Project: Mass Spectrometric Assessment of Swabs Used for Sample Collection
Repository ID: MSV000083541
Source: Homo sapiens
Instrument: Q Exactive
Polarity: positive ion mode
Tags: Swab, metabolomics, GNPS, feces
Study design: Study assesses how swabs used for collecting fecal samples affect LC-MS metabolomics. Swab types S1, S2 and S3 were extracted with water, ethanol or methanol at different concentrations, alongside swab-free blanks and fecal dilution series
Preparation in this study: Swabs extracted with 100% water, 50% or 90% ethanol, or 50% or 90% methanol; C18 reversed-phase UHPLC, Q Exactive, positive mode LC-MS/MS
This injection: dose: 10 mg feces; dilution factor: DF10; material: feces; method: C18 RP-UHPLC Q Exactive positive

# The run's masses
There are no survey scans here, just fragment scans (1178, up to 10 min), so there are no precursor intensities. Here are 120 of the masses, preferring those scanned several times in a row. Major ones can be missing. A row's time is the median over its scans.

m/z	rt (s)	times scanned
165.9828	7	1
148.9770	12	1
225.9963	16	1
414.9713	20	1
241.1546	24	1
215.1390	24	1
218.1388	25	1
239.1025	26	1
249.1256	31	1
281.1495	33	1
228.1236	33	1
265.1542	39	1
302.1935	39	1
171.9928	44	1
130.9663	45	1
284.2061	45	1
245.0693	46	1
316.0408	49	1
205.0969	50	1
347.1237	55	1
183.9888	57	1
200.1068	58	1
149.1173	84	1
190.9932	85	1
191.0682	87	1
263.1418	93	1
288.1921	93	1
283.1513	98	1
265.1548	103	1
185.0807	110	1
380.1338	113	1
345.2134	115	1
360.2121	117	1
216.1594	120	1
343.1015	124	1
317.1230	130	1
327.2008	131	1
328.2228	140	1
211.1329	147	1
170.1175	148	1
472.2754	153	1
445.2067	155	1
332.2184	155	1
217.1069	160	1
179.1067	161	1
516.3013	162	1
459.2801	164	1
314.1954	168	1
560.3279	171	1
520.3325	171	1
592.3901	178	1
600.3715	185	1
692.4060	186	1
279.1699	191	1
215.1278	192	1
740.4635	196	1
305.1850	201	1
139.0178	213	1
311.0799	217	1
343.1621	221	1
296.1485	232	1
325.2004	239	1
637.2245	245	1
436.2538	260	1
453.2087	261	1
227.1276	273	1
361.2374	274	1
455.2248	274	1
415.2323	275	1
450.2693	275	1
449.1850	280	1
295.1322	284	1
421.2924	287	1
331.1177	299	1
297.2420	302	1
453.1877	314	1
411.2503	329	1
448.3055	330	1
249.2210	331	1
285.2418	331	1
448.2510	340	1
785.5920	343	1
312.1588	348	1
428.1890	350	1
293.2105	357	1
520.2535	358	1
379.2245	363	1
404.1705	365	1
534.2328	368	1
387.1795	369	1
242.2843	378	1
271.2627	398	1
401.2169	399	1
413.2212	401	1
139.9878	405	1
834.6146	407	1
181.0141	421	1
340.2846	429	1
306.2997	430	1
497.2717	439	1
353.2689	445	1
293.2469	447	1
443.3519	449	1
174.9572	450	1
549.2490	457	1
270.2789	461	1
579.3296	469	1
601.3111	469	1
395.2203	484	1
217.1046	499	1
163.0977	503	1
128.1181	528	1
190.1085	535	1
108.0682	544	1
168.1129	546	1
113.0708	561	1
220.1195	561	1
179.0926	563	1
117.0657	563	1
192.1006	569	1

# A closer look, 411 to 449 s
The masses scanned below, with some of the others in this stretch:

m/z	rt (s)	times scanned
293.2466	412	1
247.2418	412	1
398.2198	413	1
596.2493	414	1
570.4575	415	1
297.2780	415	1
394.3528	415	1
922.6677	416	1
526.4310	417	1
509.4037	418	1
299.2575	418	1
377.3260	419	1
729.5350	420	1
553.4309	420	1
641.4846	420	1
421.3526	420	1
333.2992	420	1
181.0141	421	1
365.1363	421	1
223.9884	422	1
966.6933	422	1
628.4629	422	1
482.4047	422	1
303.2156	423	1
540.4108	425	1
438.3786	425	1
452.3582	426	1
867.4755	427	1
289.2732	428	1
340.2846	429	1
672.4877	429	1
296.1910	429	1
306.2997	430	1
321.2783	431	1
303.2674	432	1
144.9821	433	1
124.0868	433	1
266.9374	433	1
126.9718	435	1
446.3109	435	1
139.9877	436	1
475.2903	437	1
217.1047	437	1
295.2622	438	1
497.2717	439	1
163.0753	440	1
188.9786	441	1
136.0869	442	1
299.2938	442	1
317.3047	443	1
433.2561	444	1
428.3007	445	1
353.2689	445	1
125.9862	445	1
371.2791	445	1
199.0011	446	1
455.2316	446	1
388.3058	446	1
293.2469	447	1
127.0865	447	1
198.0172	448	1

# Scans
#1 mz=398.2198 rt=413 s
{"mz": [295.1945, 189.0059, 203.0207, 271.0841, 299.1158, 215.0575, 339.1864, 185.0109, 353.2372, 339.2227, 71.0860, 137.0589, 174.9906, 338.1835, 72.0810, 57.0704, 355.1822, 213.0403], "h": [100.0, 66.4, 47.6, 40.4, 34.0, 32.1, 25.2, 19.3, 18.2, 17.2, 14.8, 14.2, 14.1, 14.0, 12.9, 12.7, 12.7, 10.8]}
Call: Low-mass fragments fit 72.0810 C4H10N+, 71.0860 C5H11+, 57.0704 C4H9+.

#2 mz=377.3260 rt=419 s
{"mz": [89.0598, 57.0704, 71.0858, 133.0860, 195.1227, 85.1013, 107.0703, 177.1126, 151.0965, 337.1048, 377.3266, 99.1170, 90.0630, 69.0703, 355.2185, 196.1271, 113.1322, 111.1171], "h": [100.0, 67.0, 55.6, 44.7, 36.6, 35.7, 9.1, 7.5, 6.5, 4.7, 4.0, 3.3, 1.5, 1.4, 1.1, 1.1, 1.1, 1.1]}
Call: Tentatively 2-[2-[2-(2-tridecoxyethoxy)ethoxy]ethoxy]ethanol, CCCCCCCCCCCCCOCCOCCOCCOCCO or a related isomer (C21H44O5, [M+H]+). Likely class: Organooxygen compounds.
Peak assignments:
- m/z 57.0704 C4H9+
- m/z 71.0858 C5H11+
- m/z 85.1013 C6H13+
- m/z 107.0703 C4H11O3+
- m/z 151.0965 C6H15O4+
- m/z 195.1227 C8H19O5+
- m/z 377.3266 C21H45O5+ precursor

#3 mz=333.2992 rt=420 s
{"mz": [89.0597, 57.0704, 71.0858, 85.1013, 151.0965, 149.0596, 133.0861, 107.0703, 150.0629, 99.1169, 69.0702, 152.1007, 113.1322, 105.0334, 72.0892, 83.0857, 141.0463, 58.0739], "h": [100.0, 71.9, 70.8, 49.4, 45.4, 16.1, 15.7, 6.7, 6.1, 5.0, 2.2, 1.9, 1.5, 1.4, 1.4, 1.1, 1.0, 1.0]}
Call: Tentatively 2-[2-(2-tridecoxyethoxy)ethoxy]ethanol, CCCCCCCCCCCCCOCCOCCOCCO or a related isomer (C19H40O4, [M+H]+). Likely class: Organooxygen compounds.
Peak assignments:
- m/z 57.0704 C4H9+
- m/z 71.0858 C5H11+
- m/z 85.1013 C6H13+
- m/z 99.1169 C7H15+
- m/z 107.0703 C4H11O3+
- m/z 151.0965 C6H15O4+

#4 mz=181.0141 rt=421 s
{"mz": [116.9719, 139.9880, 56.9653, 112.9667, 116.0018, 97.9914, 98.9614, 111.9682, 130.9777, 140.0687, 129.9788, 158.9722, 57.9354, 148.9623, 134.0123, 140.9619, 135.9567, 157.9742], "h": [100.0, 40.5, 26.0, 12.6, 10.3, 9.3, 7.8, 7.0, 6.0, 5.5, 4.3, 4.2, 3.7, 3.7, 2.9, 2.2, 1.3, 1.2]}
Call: Likely inorganic or metal-containing ion.

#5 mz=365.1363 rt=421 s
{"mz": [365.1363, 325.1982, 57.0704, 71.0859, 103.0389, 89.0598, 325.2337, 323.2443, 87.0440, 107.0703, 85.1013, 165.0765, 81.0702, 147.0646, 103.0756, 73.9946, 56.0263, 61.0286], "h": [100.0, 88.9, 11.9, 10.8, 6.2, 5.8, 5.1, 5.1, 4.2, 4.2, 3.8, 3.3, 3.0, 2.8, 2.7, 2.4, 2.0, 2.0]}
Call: Low-mass fragments fit 103.0389 C4H7O3+, 89.0598 C4H9O2+, 71.0859 C5H11+, 57.0704 C4H9+.

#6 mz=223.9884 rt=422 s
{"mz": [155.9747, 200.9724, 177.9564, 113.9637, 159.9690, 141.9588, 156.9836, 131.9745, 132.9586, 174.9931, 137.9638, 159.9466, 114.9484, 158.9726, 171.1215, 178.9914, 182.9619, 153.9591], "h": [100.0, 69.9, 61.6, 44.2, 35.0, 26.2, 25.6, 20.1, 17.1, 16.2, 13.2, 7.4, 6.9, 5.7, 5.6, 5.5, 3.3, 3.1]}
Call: Likely inorganic or metal-containing ion.

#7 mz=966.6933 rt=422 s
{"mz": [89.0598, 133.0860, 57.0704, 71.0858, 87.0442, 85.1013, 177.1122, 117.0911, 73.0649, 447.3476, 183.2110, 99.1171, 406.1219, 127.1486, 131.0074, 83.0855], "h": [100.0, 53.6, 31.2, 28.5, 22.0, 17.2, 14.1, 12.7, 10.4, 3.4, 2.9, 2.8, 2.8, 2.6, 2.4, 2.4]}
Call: Tentatively CCCCCCCCCCCCCOCCOCCOCCOCCOCCOCCOCCOCCOCCOCCOCCOCCOCCOCCOCCOCCOCCO or a related isomer (C47H96O18, [M+NH4]+).
Structure candidates for C47H96O18 [M+NH4]+, most likely first:
- CCCCCCCCCCCCCOCCOCCOCCOCCOCCOCCOCCOCCOCCOCCOCCOCCOCCOCCOCCOCCOCCO: 28%
- CC(C)CCCCCCCCCCOCCOCCOCCOCCOCCOCCOCCOCCOCCOCCOCCOCCOCCOCCOCCOCCOCCO: 15%
- other: 57%
Peak assignments:
- m/z 57.0704 C4H9+
- m/z 71.0858 C5H11+
- m/z 73.0649 C4H9O+
- m/z 85.1013 C6H13+
- m/z 87.0442 C4H7O2+
- m/z 89.0598 C4H9O2+
- m/z 117.0911 C6H13O2+
- m/z 133.0860 C6H13O3+
- m/z 177.1122 C8H17O4+

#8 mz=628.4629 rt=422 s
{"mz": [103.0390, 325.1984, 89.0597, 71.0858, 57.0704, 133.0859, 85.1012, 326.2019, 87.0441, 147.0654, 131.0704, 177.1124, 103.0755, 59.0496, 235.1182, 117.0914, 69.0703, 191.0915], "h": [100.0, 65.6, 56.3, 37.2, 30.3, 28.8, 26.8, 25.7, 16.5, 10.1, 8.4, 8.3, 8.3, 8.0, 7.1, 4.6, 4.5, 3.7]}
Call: Tentatively CCCCCCCCCCCCCOCCOCCOCCOCCOCCOCCOCCOCCOCC(=O)O or a related isomer (C31H62O11, [M+NH4]+). Likely class: Carboxylic acids and derivatives. This scan alone may not settle the call.
Peak assignments:
- m/z 57.0704 C4H9+
- m/z 59.0496 C3H7O+
- m/z 69.0703 C5H9+
- m/z 71.0858 C5H11+
- m/z 85.1012 C6H13+
- m/z 87.0441 C4H7O2+
- m/z 89.0597 C4H9O2+
- m/z 103.0390 C4H7O3+
- m/z 103.0755 C5H11O2+
- m/z 117.0914 C6H13O2+
- m/z 131.0704 C6H11O3+
- m/z 133.0859 C6H13O3+
- m/z 147.0654 C6H11O4+
- m/z 177.1124 C8H17O4+
- m/z 235.1182 C10H19O6+

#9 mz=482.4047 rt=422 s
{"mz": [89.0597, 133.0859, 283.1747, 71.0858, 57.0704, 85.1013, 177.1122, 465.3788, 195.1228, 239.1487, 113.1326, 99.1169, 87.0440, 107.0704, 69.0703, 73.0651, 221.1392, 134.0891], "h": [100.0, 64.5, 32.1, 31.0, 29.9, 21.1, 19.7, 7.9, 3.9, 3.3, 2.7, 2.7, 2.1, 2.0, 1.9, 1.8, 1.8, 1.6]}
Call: Ion C25H56NO7+, likely [M+NH4]+ of C25H52O7; structure open. Likely class: Organooxygen compounds.
Structure candidates for C25H52O7 [M+NH4]+, most likely first:
- CCCCCCCCCCCCCOCCOCCOCCOCCOCCOCCO: 28%
- CCCCCCCCCCCC(C)OCCOCCOCCOCCOCCOCCO (in silico): 6%
- other: 66%
Peak assignments:
- m/z 57.0704 C4H9+
- m/z 71.0858 C5H11+
- m/z 85.1013 C6H13+
- m/z 283.1747 C12H27O7+
- m/z 465.3788 C25H53O7+ loss of NH3

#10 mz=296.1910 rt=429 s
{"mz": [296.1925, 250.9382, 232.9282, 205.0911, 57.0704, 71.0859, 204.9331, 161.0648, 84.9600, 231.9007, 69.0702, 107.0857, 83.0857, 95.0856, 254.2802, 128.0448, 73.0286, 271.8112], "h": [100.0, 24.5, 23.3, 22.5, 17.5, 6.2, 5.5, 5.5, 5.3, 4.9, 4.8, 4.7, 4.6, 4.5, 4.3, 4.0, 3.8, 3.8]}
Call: Low-mass fragments fit 95.0856 C7H11+, 83.0857 C6H11+, 73.0286 C3H5O2+, 71.0859 C5H11+, 69.0702 C5H9+, 57.0704 C4H9+.

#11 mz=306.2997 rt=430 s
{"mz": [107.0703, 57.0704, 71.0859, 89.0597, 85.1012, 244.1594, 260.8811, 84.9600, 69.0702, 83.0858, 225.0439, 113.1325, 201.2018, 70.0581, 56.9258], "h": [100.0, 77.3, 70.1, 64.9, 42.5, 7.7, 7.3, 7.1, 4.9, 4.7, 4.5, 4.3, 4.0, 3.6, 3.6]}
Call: Ion C17H40NO3+, likely [M+NH4]+ of C17H36O3; structure open. Likely class: Organooxygen compounds.
Structure candidates for C17H36O3 [M+NH4]+, most likely first:
- 2-(2-tridecoxyethoxy)ethanol, CCCCCCCCCCCCCOCCOCCO: 16%
- other: 84%
Peak assignments:
- m/z 57.0704 C4H9+
- m/z 69.0702 C5H9+
- m/z 71.0859 C5H11+
- m/z 83.0858 C6H11+
- m/z 85.1012 C6H13+
- m/z 107.0703 C4H11O3+
- m/z 113.1325 C8H17+

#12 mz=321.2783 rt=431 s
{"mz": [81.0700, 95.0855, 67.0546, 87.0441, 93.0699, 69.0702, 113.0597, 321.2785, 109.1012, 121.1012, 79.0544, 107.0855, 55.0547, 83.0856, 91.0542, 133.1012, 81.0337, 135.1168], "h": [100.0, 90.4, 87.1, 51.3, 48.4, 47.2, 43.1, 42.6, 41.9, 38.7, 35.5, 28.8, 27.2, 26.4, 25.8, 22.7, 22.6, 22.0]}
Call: Ion formula C21H37O2+; adduct and structure open.
Peak assignments:
- m/z 55.0547 C4H7+
- m/z 67.0546 C5H7+
- m/z 69.0702 C5H9+
- m/z 79.0544 C6H7+
- m/z 81.0337 C5H5O+
- m/z 81.0700 C6H9+
- m/z 83.0856 C6H11+
- m/z 87.0441 C4H7O2+
- m/z 91.0542 C7H7+
- m/z 93.0699 C7H9+
- m/z 95.0855 C7H11+
- m/z 107.0855 C8H11+
- m/z 109.1012 C8H13+
- m/z 113.0597 C6H9O2+
- m/z 121.1012 C9H13+
- m/z 133.1012 C10H13+
- m/z 135.1168 C10H15+
- m/z 321.2785 C21H37O2+ precursor

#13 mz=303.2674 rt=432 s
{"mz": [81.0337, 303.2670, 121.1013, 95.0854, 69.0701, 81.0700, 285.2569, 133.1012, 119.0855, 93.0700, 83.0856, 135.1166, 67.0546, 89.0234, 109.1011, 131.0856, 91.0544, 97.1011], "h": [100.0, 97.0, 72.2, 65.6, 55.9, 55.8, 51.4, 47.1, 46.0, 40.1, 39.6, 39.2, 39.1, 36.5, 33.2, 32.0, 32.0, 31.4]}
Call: Ion formula C21H35O+; adduct and structure open.
Structure candidates for C21H34O [M+H]+, most likely first:
- 2-[(8Z,11Z)-heptadeca-8,11-dienyl]furan, CCCCCC=CCC=CCCCCCCCc1ccco1: 11%
- other: 89%
Peak assignments:
- m/z 67.0546 C5H7+
- m/z 69.0701 C5H9+
- m/z 81.0337 C5H5O+
- m/z 81.0700 C6H9+
- m/z 83.0856 C6H11+
- m/z 91.0544 C7H7+
- m/z 93.0700 C7H9+
- m/z 95.0854 C7H11+
- m/z 97.1011 C7H13+
- m/z 109.1011 C8H13+
- m/z 119.0855 C9H11+
- m/z 121.1013 C9H13+
- m/z 131.0856 C10H11+
- m/z 133.1012 C10H13+
- m/z 135.1166 C10H15+
- m/z 285.2569 C21H33+ loss of H2O
- m/z 303.2670 C21H35O+ precursor

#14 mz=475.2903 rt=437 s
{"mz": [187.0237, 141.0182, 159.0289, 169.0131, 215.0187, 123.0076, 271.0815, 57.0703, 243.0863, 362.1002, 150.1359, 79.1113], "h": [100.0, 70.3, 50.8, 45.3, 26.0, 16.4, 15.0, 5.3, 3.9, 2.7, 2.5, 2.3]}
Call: Ion C24H43O9+, likely [M+H]+ of C24H42O9; structure open. Likely class: Carboxylic acids and derivatives.
Peak assignments:
- m/z 57.0703 C4H9+
- m/z 141.0182 C6H5O4+
- m/z 159.0289 C6H7O5+
- m/z 169.0131 C7H5O5+
- m/z 187.0237 C7H7O6+
- m/z 215.0187 C8H7O7+

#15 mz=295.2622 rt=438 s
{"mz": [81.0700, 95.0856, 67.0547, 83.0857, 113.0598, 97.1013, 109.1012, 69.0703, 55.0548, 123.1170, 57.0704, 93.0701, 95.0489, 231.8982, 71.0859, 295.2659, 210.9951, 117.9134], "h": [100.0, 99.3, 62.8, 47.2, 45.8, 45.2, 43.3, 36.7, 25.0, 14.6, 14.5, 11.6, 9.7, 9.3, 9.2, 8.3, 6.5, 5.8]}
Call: Ion formula C19H35O2+; adduct and structure open. Likely class: Fatty Acyls.
Peak assignments:
- m/z 55.0548 C4H7+
- m/z 57.0704 C4H9+
- m/z 67.0547 C5H7+
- m/z 69.0703 C5H9+
- m/z 71.0859 C5H11+
- m/z 81.0700 C6H9+
- m/z 83.0857 C6H11+
- m/z 93.0701 C7H9+
- m/z 95.0489 C6H7O+
- m/z 95.0856 C7H11+
- m/z 97.1013 C7H13+
- m/z 109.1012 C8H13+
- m/z 113.0598 C6H9O2+
- m/z 123.1170 C9H15+
- m/z 295.2659 C19H35O2+ precursor

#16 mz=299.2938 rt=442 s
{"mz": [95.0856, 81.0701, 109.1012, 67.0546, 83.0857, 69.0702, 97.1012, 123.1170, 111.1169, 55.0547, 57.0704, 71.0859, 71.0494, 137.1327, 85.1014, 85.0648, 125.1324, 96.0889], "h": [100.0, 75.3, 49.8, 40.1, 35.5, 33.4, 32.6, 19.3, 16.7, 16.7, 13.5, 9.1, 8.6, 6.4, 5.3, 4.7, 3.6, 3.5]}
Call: Ion C19H39O2+, likely [M+H]+ of C19H38O2; structure open.
Structure candidates for C19H38O2 [M+H]+, most likely first:
- nonadec-10-ene-1,2-diol, CCCCCCCCC=CCCCCCCCC(O)CO: 7%
- 10-hydroxynonadecan-2-one, CCCCCCCCCC(O)CCCCCCCC(C)=O: 5%
- other: 88%
Peak assignments:
- m/z 55.0547 C4H7+
- m/z 57.0704 C4H9+
- m/z 67.0546 C5H7+
- m/z 69.0702 C5H9+
- m/z 71.0494 C4H7O+
- m/z 71.0859 C5H11+
- m/z 81.0701 C6H9+
- m/z 83.0857 C6H11+
- m/z 85.0648 C5H9O+
- m/z 85.1014 C6H13+
- m/z 95.0856 C7H11+
- m/z 97.1012 C7H13+
- m/z 109.1012 C8H13+
- m/z 111.1169 C8H15+
- m/z 123.1170 C9H15+
- m/z 137.1327 C10H17+

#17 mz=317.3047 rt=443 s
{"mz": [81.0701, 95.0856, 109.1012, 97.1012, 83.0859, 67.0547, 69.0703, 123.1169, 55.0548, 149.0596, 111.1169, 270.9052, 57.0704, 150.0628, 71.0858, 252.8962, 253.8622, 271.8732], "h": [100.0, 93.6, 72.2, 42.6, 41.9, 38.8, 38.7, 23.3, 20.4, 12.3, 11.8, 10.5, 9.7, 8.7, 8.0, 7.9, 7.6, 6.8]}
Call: Ion C19H41O3+, likely [M+H]+ of C19H40O3; structure open. Likely class: Fatty Acyls.
Peak assignments:
- m/z 55.0548 C4H7+
- m/z 57.0704 C4H9+
- m/z 67.0547 C5H7+
- m/z 69.0703 C5H9+
- m/z 71.0858 C5H11+
- m/z 81.0701 C6H9+
- m/z 83.0859 C6H11+
- m/z 95.0856 C7H11+
- m/z 97.1012 C7H13+
- m/z 109.1012 C8H13+
- m/z 111.1169 C8H15+
- m/z 123.1169 C9H15+

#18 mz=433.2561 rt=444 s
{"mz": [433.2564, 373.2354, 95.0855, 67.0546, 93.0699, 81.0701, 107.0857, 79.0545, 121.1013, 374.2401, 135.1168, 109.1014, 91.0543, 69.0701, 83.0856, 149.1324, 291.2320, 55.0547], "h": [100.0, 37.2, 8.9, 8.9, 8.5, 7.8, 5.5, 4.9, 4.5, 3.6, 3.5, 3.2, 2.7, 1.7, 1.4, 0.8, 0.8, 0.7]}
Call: Ion C23H38NaO6+, likely [M+Na]+ of C23H38O6; structure open.
Peak assignments:
- m/z 67.0546 C5H7+
- m/z 69.0701 C5H9+
- m/z 79.0545 C6H7+
- m/z 81.0701 C6H9+
- m/z 91.0543 C7H7+
- m/z 93.0699 C7H9+
- m/z 95.0855 C7H11+
- m/z 107.0857 C8H11+
- m/z 109.1014 C8H13+
- m/z 121.1013 C9H13+
- m/z 135.1168 C10H15+
- m/z 373.2354 C21H34NaO4+ loss of C2H4O2
- m/z 433.2564 C23H38NaO6+ precursor

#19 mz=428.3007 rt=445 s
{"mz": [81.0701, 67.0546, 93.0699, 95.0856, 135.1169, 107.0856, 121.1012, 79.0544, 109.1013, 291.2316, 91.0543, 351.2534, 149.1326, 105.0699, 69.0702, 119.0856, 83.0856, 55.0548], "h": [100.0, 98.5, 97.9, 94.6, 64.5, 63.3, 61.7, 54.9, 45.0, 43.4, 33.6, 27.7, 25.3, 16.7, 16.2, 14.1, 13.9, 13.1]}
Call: Elutes with scan 18, and the two masses fit one molecule, C23H38O6, as [M+Na]+ there and [M+NH4]+ here. That would make the ion C23H42NO6+.
Peak assignments:
- m/z 55.0548 C4H7+
- m/z 67.0546 C5H7+
- m/z 69.0702 C5H9+
- m/z 79.0544 C6H7+
- m/z 81.0701 C6H9+
- m/z 83.0856 C6H11+
- m/z 91.0543 C7H7+
- m/z 93.0699 C7H9+
- m/z 95.0856 C7H11+
- m/z 105.0699 C8H9+
- m/z 107.0856 C8H11+
- m/z 109.1013 C8H13+
- m/z 119.0856 C9H11+
- m/z 121.1012 C9H13+
- m/z 135.1169 C10H15+
- m/z 149.1326 C11H17+
- m/z 291.2316 C19H31O2+
- m/z 351.2534 C21H35O4+ loss of C2H7NO2

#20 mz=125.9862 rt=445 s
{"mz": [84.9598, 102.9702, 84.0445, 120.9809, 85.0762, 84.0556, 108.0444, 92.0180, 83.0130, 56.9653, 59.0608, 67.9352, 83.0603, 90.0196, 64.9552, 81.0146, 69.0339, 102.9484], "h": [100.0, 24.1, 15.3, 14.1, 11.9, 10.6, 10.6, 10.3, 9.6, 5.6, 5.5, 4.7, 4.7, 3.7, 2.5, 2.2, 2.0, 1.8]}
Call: Probably not a sample metabolite as such: calcium adduct ion, CaC3H4NO2+.

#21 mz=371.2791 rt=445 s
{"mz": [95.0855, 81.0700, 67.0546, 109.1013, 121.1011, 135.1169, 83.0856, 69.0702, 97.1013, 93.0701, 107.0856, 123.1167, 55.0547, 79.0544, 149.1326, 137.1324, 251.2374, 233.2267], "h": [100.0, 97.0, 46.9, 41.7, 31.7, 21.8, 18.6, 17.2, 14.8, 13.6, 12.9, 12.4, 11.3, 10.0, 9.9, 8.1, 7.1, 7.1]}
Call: Ion C21H39O5+, likely [M+H]+ of C21H38O5; structure open. Likely class: Fatty Acyls.
Peak assignments:
- m/z 55.0547 C4H7+
- m/z 67.0546 C5H7+
- m/z 69.0702 C5H9+
- m/z 79.0544 C6H7+
- m/z 81.0700 C6H9+
- m/z 83.0856 C6H11+
- m/z 93.0701 C7H9+
- m/z 95.0855 C7H11+
- m/z 97.1013 C7H13+
- m/z 107.0856 C8H11+
- m/z 109.1013 C8H13+
- m/z 121.1011 C9H13+
- m/z 123.1167 C9H15+
- m/z 135.1169 C10H15+
- m/z 137.1324 C10H17+
- m/z 149.1326 C11H17+
- m/z 233.2267 C17H29+
- m/z 251.2374 C17H31O+

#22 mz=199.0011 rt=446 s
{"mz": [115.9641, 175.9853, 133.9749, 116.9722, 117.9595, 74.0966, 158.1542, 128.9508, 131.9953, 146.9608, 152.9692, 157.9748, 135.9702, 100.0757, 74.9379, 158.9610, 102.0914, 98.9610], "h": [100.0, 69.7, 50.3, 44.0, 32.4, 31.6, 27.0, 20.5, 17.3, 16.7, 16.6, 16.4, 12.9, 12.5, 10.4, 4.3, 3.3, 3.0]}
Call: Likely inorganic or metal-containing ion.

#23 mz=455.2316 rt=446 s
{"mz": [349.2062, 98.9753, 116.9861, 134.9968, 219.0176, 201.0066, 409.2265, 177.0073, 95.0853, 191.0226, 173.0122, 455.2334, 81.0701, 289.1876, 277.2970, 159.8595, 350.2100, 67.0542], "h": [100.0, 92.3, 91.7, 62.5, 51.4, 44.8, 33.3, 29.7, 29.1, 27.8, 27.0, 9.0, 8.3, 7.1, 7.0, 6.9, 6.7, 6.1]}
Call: Precursor loses CH2O2 to 409.2265. Low-mass fragments fit 95.0853 C7H11+, 81.0701 C6H9+, 67.0542 C5H7+. Formula candidates: C21H35N4O5S+, score 0.27.

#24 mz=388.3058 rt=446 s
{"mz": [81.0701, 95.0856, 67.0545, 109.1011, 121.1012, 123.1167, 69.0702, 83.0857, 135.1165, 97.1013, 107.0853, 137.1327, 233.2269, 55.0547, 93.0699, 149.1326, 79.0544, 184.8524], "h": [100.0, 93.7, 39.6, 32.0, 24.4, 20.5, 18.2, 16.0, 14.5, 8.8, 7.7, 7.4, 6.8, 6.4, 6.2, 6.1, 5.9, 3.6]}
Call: Appears at about the same time as scan 21, and the two masses fit one molecule, C21H38O5, as [M+H]+ there and [M+NH4]+ here. So this ion is probably C21H42NO5+.
Peak assignments:
- m/z 55.0547 C4H7+
- m/z 67.0545 C5H7+
- m/z 69.0702 C5H9+
- m/z 79.0544 C6H7+
- m/z 81.0701 C6H9+
- m/z 83.0857 C6H11+
- m/z 93.0699 C7H9+
- m/z 95.0856 C7H11+
- m/z 97.1013 C7H13+
- m/z 107.0853 C8H11+
- m/z 109.1011 C8H13+
- m/z 121.1012 C9H13+
- m/z 123.1167 C9H15+
- m/z 135.1165 C10H15+
- m/z 137.1327 C10H17+
- m/z 149.1326 C11H17+

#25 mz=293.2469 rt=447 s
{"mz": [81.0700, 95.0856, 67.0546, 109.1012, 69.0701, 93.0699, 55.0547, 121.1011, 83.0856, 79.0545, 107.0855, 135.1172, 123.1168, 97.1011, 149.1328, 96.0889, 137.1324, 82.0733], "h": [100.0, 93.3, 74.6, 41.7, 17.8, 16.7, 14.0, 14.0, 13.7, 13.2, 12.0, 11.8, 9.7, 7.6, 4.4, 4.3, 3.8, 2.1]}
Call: Tentatively the lipid FA 18:3 methyl ester (C19H32O2, [M+H]+).
Peak assignments:
- m/z 55.0547 C4H7+
- m/z 67.0546 C5H7+
- m/z 69.0701 C5H9+
- m/z 79.0545 C6H7+
- m/z 81.0700 C6H9+
- m/z 83.0856 C6H11+
- m/z 93.0699 C7H9+
- m/z 95.0856 C7H11+
- m/z 97.1011 C7H13+
- m/z 107.0855 C8H11+
- m/z 109.1012 C8H13+
- m/z 121.1011 C9H13+
- m/z 123.1168 C9H15+
- m/z 135.1172 C10H15+
- m/z 149.1328 C11H17+

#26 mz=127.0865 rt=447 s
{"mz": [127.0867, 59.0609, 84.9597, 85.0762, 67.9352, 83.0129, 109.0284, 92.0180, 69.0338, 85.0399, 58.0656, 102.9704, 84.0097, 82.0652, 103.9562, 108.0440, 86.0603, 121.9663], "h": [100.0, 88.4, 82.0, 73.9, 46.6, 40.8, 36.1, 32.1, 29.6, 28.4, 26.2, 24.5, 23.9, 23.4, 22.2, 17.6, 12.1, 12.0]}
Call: Ion C6H11N2O+, likely [M+H]+ of C6H10N2O; structure open.

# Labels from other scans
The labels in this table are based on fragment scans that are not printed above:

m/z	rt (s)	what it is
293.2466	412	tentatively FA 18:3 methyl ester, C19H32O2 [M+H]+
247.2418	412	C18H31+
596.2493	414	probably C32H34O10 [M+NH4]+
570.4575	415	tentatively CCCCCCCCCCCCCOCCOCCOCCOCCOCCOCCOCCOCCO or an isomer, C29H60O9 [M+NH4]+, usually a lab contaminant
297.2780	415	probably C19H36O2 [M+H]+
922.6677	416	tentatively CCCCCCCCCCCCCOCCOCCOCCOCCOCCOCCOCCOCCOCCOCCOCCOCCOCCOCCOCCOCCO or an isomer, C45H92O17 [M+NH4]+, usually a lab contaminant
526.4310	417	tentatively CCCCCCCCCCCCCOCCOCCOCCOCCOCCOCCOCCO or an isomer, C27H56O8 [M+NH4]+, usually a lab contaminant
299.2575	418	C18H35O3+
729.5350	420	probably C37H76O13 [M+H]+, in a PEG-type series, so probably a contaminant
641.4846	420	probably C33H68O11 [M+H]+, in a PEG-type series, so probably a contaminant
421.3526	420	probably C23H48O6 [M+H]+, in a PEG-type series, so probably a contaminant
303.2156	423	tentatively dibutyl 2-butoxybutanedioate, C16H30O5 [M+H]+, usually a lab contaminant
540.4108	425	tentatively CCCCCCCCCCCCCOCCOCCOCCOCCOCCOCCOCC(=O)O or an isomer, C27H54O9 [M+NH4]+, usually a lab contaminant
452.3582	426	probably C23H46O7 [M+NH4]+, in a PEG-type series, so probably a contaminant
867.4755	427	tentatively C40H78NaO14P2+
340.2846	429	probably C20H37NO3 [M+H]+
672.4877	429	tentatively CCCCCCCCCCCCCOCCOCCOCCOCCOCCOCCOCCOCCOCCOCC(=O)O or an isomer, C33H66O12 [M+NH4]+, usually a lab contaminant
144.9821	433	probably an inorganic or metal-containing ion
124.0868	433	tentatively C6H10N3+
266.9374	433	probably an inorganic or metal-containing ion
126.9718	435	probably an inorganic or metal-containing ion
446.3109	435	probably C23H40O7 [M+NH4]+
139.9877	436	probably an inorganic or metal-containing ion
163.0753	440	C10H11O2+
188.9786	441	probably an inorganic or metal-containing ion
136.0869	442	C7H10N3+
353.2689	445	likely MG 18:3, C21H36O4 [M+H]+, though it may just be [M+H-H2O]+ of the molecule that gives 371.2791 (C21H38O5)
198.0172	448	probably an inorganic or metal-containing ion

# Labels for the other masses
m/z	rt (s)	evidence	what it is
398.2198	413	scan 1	unlabelled
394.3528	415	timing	probably [M+NH4]+ of the molecule that gives 377.3260 (C21H44O5), usually a lab contaminant
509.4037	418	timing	probably [M+H]+ of the molecule that gives 526.4310 (tentatively CCCCCCCCCCCCCOCCOCCOCCOCCOCCOCCOCCO or an isomer), usually a lab contaminant
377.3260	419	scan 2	tentatively 2-[2-[2-(2-tridecoxyethoxy)ethoxy]ethoxy]ethanol or an isomer, C21H44O5 [M+H]+, usually a lab contaminant
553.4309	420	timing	probably [M+H]+ of the molecule that gives 570.4575 (tentatively CCCCCCCCCCCCCOCCOCCOCCOCCOCCOCCOCCOCCO or an isomer), usually a lab contaminant
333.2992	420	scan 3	tentatively 2-[2-(2-tridecoxyethoxy)ethoxy]ethanol or an isomer, C19H40O4 [M+H]+, usually a lab contaminant
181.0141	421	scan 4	probably an inorganic or metal-containing ion
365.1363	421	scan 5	unlabelled
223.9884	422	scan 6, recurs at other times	probably an inorganic or metal-containing ion (perhaps background, or a peak's tail)
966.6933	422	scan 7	tentatively CCCCCCCCCCCCCOCCOCCOCCOCCOCCOCCOCCOCCOCCOCCOCCOCCOCCOCCOCCOCCOCCO or an isomer, C47H96O18 [M+NH4]+, usually a lab contaminant
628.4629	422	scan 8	tentatively CCCCCCCCCCCCCOCCOCCOCCOCCOCCOCCOCCOCCOCC(=O)O or an isomer, C31H62O11 [M+NH4]+, usually a lab contaminant
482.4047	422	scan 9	probably C25H52O7 [M+NH4]+, in a PEG-type series, so probably a contaminant
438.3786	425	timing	probably [M+NH4]+ of the molecule that gives 421.3526 (C23H48O6), in a PEG-type series, so probably a contaminant
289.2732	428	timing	probably [M+H]+ of the molecule that gives 306.2997 (C17H36O3), in a PEG-type series, so probably a contaminant
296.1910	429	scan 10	unlabelled
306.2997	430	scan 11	probably C17H36O3 [M+NH4]+, in a PEG-type series, so probably a contaminant
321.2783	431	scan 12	C21H37O2+
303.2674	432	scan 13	C21H35O+
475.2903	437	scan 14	probably C24H42O9 [M+H]+
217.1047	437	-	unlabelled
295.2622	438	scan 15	C19H35O2+
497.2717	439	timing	probably [M+Na]+ of the molecule that gives 475.2903 (C24H42O9)
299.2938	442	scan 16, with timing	probably [M+H-H2O]+ of the molecule that gives 317.3047 (C19H40O3)
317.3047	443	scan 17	probably C19H40O3 [M+H]+
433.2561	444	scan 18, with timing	probably [M+Na]+ of the molecule that gives 428.3007 (C23H38O6)
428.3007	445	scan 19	probably C23H38O6 [M+NH4]+
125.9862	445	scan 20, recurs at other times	probably a calcium adduct ion (perhaps background, or a peak's tail)
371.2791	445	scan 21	probably C21H38O5 [M+H]+
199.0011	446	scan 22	probably an inorganic or metal-containing ion
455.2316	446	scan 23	unlabelled
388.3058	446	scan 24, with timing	probably [M+NH4]+ of the molecule that gives 371.2791 (C21H38O5)
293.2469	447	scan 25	tentatively FA 18:3 methyl ester, C19H32O2 [M+H]+
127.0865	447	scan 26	probably C6H10N2O [M+H]+

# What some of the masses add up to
- At 415 s, 2 masses probably come from one molecule, tentatively CCCCCCCCCCCCCOCCOCCOCCOCCOCCOCCOCCOCCO or an isomer (C29H60O9), usually a lab contaminant: 570.4575 [M+NH4]+ and 553.4309 [M+H]+.
- At 417 s, 2 masses probably come from one molecule, tentatively CCCCCCCCCCCCCOCCOCCOCCOCCOCCOCCOCCO or an isomer (C27H56O8), usually a lab contaminant: 526.4310 [M+NH4]+ and 509.4037 [M+H]+.
- At 419 s, 2 masses probably come from one molecule, tentatively 2-[2-[2-(2-tridecoxyethoxy)ethoxy]ethoxy]ethanol or an isomer (C21H44O5), usually a lab contaminant: 377.3260 [M+H]+ and 394.3528 [M+NH4]+.
- At 420 s, 2 masses probably come from one molecule, C23H48O6, in a PEG-type series, so probably a contaminant: 421.3526 [M+H]+ and 438.3786 [M+NH4]+.
- At 430 s, 2 masses probably come from one molecule, C17H36O3, in a PEG-type series, so probably a contaminant: 306.2997 [M+NH4]+ and 289.2732 [M+H]+.
- At 437 s, 2 masses probably come from one molecule, C24H42O9: 475.2903 [M+H]+ and 497.2717 [M+Na]+.
- At 443 s, 2 masses probably come from one molecule, C19H40O3: 317.3047 [M+H]+ and 299.2938 [M+H-H2O]+.
- At 445 s, 2 masses probably come from one molecule, C23H38O6: 428.3007 [M+NH4]+ and 433.2561 [M+Na]+.
- At 445 s, 2 masses probably come from one molecule, C21H38O5: 371.2791 [M+H]+ and 388.3058 [M+NH4]+.